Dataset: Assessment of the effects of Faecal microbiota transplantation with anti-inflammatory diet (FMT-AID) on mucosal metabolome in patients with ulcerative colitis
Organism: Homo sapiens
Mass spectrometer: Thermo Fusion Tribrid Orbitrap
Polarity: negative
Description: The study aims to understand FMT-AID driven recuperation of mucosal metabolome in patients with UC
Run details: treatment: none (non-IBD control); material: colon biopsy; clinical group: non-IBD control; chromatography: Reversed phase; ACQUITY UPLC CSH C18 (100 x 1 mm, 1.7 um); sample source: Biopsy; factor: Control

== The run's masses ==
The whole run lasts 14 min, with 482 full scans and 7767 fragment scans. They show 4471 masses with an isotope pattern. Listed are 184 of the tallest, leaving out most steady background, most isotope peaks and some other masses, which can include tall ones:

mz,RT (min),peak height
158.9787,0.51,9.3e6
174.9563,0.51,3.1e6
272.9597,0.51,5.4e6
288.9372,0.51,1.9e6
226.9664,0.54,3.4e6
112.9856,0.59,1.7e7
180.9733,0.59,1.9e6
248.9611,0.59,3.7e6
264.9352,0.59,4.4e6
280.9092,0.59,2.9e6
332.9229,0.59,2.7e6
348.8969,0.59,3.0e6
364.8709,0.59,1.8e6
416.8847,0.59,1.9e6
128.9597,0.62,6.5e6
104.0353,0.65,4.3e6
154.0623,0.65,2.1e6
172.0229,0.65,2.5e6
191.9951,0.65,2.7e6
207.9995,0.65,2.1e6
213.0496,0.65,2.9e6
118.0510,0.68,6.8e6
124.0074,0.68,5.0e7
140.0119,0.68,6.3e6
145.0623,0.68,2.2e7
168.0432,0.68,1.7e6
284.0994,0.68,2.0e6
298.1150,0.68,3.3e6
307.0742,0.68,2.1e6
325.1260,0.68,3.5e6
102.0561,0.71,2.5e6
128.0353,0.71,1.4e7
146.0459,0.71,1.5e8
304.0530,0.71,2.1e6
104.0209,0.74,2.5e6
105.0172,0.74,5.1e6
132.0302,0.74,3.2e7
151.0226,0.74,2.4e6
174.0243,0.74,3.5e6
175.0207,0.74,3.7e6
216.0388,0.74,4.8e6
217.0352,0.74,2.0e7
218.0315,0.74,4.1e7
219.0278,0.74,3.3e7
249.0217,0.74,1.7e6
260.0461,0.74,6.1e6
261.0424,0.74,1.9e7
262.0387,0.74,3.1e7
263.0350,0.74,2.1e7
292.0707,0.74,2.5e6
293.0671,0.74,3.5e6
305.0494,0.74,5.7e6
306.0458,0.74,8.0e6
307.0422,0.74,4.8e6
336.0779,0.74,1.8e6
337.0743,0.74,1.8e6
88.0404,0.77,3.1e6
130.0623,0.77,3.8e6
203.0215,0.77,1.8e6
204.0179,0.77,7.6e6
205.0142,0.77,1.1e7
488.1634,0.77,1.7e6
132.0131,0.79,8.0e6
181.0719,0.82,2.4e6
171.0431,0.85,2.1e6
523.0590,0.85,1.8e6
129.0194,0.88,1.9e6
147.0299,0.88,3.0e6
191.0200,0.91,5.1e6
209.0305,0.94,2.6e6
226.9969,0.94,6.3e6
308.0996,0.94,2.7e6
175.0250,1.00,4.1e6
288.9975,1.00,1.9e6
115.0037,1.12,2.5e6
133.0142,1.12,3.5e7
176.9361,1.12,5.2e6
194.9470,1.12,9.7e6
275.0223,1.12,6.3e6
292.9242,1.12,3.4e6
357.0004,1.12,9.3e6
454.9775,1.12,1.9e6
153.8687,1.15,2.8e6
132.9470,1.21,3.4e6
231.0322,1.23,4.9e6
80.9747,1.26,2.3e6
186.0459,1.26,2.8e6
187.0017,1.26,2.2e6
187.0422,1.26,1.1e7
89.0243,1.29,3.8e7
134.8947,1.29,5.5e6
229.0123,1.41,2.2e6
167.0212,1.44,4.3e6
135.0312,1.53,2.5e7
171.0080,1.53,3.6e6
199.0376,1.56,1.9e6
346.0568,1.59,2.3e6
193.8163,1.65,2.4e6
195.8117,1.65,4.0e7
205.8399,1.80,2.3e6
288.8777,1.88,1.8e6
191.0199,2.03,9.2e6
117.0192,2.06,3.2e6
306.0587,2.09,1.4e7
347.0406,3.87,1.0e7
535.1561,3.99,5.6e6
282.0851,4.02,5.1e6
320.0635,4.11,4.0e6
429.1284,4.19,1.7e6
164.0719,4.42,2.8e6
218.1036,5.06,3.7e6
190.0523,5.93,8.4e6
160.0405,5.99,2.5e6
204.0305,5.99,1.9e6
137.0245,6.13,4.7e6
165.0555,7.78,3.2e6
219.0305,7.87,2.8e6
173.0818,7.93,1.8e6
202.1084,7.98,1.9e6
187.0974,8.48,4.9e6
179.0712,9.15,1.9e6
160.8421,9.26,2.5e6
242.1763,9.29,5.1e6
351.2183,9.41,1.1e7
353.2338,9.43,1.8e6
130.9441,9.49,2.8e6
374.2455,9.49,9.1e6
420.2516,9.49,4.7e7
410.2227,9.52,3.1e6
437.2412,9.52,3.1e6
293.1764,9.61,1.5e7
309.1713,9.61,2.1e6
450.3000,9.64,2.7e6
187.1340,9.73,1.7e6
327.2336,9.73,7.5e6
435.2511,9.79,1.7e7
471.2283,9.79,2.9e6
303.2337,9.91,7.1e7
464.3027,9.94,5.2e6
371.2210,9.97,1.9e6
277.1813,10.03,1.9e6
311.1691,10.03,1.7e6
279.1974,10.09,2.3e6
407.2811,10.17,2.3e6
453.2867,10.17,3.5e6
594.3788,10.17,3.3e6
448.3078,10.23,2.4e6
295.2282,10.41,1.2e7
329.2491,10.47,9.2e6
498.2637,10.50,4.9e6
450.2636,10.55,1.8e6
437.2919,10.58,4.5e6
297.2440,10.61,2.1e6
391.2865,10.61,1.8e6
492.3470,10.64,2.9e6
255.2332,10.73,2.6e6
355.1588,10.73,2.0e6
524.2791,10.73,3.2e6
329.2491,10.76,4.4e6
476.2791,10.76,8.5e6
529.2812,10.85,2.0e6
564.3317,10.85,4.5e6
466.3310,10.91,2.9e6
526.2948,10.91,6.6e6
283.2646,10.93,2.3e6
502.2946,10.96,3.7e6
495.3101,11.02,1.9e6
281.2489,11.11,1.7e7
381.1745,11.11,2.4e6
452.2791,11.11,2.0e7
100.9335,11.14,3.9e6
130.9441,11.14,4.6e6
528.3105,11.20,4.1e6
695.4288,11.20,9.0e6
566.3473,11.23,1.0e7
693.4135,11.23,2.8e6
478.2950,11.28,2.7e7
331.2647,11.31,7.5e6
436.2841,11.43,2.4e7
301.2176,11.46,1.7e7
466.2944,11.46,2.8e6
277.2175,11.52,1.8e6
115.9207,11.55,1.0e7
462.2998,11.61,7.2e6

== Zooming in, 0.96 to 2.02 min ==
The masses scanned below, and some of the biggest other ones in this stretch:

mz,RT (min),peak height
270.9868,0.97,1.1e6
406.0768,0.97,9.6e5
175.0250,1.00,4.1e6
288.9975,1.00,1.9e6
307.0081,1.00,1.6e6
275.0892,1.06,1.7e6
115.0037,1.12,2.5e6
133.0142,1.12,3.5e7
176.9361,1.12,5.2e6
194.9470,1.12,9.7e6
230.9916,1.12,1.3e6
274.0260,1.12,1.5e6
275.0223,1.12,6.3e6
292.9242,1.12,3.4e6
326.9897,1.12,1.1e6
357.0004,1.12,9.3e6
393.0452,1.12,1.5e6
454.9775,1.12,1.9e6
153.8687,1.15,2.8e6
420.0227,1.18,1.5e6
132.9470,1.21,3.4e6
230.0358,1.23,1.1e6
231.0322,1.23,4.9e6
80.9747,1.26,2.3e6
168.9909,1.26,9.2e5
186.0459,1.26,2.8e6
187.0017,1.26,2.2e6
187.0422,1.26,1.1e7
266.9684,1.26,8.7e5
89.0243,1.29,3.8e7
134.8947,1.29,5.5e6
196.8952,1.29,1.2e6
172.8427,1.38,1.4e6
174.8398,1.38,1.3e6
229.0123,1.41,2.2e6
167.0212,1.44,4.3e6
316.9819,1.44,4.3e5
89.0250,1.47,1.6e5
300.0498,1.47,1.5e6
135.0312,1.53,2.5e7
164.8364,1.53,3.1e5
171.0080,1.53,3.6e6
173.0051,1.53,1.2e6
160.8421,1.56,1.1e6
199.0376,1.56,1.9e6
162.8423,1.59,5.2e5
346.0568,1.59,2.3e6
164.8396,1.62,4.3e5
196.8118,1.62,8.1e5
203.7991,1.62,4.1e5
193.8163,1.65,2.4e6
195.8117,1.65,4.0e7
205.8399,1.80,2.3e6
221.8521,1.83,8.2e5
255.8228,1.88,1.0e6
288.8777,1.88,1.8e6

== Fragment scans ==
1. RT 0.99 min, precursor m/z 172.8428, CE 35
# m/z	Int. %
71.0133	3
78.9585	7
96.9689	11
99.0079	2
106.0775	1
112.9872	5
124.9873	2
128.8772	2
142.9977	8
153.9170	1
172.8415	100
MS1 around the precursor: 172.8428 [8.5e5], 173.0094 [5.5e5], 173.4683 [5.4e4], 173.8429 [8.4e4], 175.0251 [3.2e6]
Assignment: Likely inorganic or metal-containing ion. This scan alone may not settle the call. (p = 0.78)

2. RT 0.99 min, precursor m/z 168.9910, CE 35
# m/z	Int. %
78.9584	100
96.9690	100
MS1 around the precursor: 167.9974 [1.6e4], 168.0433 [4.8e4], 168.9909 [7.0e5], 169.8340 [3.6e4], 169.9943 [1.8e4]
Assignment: [M-H]- of C3H7O6P; best candidate, uncertain: Glyceraldehyde 3-phosphate, O=CC(O)COP(=O)(O)O. (p = 0.61).
Possible structures for C3H7O6P [M-H]- (probability): Glyceraldehyde 3-phosphate, O=CC(O)COP(=O)(O)O (61%); none of these (39%)
Peak formulas, by exact mass: 96.9690 = H2O4P-; 78.9584 = O3P-

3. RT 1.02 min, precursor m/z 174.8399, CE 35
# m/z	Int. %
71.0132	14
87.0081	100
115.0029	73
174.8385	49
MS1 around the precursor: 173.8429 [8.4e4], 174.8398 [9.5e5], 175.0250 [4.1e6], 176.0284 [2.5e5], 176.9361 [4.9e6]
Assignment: Likely inorganic or metal-containing ion. This scan alone may not settle the call. (p = 0.78) The spectrum may be mixed.

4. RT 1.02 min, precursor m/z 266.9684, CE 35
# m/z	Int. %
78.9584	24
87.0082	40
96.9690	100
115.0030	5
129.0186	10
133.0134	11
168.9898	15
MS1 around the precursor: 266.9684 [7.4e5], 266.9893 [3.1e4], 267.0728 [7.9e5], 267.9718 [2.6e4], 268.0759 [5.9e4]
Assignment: Ion formula probably C3H9O10P2-. (p = 0.66) The spectrum may be mixed.
Possible structures for C3H10O10P2 [M-H]- (probability): (1,2-dihydroxy-3-phosphonooxypropyl) dihydrogen phosphate, O=P(O)(O)OCC(O)C(O)OP(=O)(O)O (14%); O=P(O)(O)OCC(O)(O)COP(=O)(O)O (in silico) (9%); none of these (77%)
Peak formulas, by exact mass: 168.9898 = C3H6O6P-; 96.9690 = H2O4P-; 87.0082 = C3H3O3-; 78.9584 = O3P-

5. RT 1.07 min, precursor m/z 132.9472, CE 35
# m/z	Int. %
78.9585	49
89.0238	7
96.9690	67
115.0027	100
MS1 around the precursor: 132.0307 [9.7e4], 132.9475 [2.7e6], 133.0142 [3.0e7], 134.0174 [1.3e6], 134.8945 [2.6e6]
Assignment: Likely inorganic or metal-containing ion. (p = 0.80) The spectrum may be mixed.

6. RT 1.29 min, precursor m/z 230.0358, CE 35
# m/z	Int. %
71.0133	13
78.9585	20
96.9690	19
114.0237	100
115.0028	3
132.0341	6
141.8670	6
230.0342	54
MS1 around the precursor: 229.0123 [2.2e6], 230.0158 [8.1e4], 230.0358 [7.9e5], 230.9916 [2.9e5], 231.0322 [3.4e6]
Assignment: Formula candidates: C5H14NO5P2-, score 0.40; C6H14ClNO4P-, score 0.20.

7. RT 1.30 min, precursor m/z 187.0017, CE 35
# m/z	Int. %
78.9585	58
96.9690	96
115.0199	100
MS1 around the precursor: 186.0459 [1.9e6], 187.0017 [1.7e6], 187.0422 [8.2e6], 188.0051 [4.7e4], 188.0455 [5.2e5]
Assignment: Likely formula C3H9O7P ([M-H]-, ion C3H8O7P-). (p = 0.95) The spectrum may be mixed.
Possible structures for C3H9O7P [M-H]- (probability): [(2R)-2,3,3-trihydroxypropyl] dihydrogen phosphate, O=P(O)(O)OCC(O)C(O)O (32%); 1,2,3-trihydroxypropyl dihydrogen phosphate, O=P(O)(O)OC(O)C(O)CO (11%); 2,2,3-trihydroxypropyl dihydrogen phosphate, O=P(O)(O)OCC(O)(O)CO (6%); CC(O)C(O)(O)OP(=O)(O)O (in silico) (3%); none of these (48%)
Peak formulas, by exact mass: 96.9690 = H2O4P-; 78.9585 = O3P-

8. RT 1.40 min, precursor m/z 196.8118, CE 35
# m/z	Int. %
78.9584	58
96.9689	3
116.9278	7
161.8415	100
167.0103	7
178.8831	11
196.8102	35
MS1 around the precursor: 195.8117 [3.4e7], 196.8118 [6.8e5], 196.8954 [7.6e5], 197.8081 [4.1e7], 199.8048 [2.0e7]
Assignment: Likely inorganic or metal-containing ion. (p = 0.80) The spectrum may be mixed.

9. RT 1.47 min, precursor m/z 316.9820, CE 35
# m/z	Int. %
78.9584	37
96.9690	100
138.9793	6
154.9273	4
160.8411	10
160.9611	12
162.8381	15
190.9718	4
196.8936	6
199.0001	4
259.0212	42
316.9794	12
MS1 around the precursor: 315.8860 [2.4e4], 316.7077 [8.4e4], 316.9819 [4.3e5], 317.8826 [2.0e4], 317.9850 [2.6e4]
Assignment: Likely inorganic or metal-containing ion. (p = 0.80)

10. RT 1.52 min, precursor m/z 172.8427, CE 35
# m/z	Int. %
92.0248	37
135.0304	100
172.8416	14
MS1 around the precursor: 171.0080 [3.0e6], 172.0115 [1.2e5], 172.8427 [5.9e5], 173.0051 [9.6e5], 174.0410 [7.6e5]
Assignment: Likely inorganic or metal-containing ion. This scan alone may not settle the call. (p = 0.78) The spectrum may be mixed.

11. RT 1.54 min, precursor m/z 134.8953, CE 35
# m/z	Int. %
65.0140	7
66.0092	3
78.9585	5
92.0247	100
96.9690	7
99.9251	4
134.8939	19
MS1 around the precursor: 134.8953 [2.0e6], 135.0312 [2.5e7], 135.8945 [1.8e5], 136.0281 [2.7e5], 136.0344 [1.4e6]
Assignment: Likely inorganic or metal-containing ion. This scan alone may not settle the call. (p = 0.61) The spectrum may be mixed.

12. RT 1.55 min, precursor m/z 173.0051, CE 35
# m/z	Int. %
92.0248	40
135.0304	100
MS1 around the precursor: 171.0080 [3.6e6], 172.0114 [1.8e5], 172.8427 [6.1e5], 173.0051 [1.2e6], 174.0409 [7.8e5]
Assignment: Likely formula C5H5ClN4O ([M-H]-, ion C5H4ClN4O-). What was isolated is the M+2 isotope of that ion. (p = 0.80)

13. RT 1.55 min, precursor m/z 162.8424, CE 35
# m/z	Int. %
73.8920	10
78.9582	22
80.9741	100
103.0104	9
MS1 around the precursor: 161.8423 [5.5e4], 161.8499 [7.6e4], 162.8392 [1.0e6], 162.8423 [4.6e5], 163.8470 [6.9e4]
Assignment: Likely inorganic or metal-containing ion. (p = 0.65) The spectrum may be mixed.

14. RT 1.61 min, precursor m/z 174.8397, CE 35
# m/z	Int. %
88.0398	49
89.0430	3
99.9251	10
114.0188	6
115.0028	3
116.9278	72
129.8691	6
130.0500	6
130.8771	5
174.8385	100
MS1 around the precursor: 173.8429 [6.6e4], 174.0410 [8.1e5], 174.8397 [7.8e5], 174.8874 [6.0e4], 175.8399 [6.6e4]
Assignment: No annotation.

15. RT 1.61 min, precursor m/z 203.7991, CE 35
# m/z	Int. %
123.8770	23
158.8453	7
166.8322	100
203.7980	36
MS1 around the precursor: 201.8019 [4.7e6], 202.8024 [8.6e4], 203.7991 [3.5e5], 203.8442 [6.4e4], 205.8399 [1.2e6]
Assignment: Likely inorganic or metal-containing ion. (p = 0.80)

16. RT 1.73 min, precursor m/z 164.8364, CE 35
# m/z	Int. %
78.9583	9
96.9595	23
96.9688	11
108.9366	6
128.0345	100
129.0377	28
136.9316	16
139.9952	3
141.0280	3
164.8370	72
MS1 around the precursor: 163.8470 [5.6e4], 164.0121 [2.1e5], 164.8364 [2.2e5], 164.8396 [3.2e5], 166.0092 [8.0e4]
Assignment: Likely inorganic or metal-containing ion. (p = 0.80) The spectrum may be mixed.

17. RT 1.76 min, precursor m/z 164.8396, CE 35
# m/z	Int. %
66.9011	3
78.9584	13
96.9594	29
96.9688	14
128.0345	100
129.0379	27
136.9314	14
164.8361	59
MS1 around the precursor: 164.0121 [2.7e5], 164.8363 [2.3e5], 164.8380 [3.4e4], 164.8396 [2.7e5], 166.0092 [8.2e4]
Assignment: Likely inorganic or metal-containing ion. (p = 0.80) The spectrum may be mixed.

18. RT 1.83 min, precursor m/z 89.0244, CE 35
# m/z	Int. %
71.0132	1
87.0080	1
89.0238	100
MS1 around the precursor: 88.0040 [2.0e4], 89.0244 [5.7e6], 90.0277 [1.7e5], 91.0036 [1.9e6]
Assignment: Likely formula C3H6O3 ([M-H]-, ion C3H5O3-). (p = 0.97).
Possible structures for C3H6O3 [M-H]- (probability): Lactic acid, CC(O)C(=O)O (36%); Dihydroxyacetone, O=C(CO)CO (8%); none of these (56%)
Peak formulas, by exact mass: 89.0238 = C3H5O3- (precursor); 71.0132 = C3H3O2-

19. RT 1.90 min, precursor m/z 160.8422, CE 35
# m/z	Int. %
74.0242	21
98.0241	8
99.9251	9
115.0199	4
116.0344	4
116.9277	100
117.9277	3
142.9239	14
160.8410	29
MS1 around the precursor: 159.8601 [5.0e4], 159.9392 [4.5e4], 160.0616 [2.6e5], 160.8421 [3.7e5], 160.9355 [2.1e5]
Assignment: No annotation.

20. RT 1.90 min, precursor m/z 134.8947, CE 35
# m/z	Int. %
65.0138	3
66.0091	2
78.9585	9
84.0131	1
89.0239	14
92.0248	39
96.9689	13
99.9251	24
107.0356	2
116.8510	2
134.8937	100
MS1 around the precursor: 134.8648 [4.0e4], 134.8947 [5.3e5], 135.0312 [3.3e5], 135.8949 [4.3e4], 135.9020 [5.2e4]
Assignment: Unassigned.

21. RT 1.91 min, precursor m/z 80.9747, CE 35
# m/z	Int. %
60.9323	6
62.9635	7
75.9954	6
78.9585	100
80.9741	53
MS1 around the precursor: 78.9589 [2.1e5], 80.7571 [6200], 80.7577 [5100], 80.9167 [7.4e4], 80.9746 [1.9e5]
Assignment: Composition H2O3P-; not identified further. May be an in-source fragment.

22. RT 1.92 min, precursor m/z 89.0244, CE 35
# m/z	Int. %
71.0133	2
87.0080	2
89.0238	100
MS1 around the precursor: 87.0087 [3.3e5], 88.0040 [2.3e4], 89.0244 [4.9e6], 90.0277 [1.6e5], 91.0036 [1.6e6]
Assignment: Likely formula C3H6O3 ([M-H]-, ion C3H5O3-). (p = 0.98).
Possible structures for C3H6O3 [M-H]- (probability): Lactic acid, CC(O)C(=O)O (43%); Dihydroxyacetone, O=C(CO)CO (5%); none of these (52%)
Peak formulas, by exact mass: 89.0238 = C3H5O3- (precursor); 71.0133 = C3H3O2-

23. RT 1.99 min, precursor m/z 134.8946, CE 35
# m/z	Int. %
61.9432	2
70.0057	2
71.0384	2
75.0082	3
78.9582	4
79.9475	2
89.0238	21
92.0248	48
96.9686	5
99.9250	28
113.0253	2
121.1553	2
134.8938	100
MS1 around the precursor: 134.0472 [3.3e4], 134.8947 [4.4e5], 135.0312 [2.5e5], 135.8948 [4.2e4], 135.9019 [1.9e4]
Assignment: No annotation.

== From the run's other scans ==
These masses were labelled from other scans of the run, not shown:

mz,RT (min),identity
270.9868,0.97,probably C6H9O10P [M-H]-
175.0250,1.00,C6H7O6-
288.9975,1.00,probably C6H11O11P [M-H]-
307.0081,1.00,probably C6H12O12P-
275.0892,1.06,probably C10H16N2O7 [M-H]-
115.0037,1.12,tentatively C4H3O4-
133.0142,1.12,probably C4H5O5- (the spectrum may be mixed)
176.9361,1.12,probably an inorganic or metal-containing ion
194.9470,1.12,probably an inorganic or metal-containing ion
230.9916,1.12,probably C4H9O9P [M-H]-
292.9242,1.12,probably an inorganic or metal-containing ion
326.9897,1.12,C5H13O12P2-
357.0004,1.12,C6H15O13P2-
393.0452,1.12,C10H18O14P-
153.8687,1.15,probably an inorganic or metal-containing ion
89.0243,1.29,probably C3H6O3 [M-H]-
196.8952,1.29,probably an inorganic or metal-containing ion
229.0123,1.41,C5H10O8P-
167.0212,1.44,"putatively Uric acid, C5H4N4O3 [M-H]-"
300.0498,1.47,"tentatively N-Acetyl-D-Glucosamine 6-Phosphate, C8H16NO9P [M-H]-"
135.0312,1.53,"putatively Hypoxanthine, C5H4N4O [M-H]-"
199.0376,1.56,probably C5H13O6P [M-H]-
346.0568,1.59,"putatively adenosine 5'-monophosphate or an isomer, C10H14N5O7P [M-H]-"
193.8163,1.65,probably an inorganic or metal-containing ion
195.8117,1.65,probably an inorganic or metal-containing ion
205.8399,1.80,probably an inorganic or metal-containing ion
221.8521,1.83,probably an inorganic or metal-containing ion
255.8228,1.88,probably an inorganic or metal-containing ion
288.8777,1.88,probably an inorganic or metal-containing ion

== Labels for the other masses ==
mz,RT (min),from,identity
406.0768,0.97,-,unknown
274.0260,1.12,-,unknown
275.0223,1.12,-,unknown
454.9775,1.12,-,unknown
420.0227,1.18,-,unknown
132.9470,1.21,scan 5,probably an inorganic or metal-containing ion
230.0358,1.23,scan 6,unknown
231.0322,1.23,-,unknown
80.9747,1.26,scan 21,probably H2O3P-
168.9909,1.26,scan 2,"tentatively Glyceraldehyde 3-phosphate, C3H7O6P [M-H]-"
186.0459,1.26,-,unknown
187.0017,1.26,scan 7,probably C3H9O7P [M-H]- (the spectrum may be mixed)
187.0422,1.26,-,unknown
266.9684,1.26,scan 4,tentatively C3H9O10P2- (the spectrum may be mixed)
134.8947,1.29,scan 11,probably an inorganic or metal-containing ion
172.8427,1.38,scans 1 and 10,probably an inorganic or metal-containing ion
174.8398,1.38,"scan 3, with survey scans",probably an isotope peak of 172.8427
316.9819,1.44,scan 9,probably an inorganic or metal-containing ion
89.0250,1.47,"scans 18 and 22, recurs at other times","probably C3H6O3 [M-H]- (perhaps background, or a peak's tail)"
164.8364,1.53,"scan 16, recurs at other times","probably an inorganic or metal-containing ion (perhaps background, or a peak's tail)"
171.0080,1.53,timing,probably [M+Cl]- of the molecule that gives 135.0312 (putatively Hypoxanthine)
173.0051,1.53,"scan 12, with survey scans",probably an isotope peak of 171.0080
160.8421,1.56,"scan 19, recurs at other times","unknown (perhaps background, or a peak's tail)"
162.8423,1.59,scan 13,probably an inorganic or metal-containing ion
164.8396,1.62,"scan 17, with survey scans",probably an isotope peak of 162.8423
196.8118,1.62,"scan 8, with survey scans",probably an isotope peak of 195.8117
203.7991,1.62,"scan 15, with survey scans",probably an isotope peak of 201.8020

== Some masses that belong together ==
- At 1.53 min, 2 masses probably come from one molecule, putatively Hypoxanthine (C5H4N4O): 135.0312 [M-H]- and 171.0080 [M+Cl]-.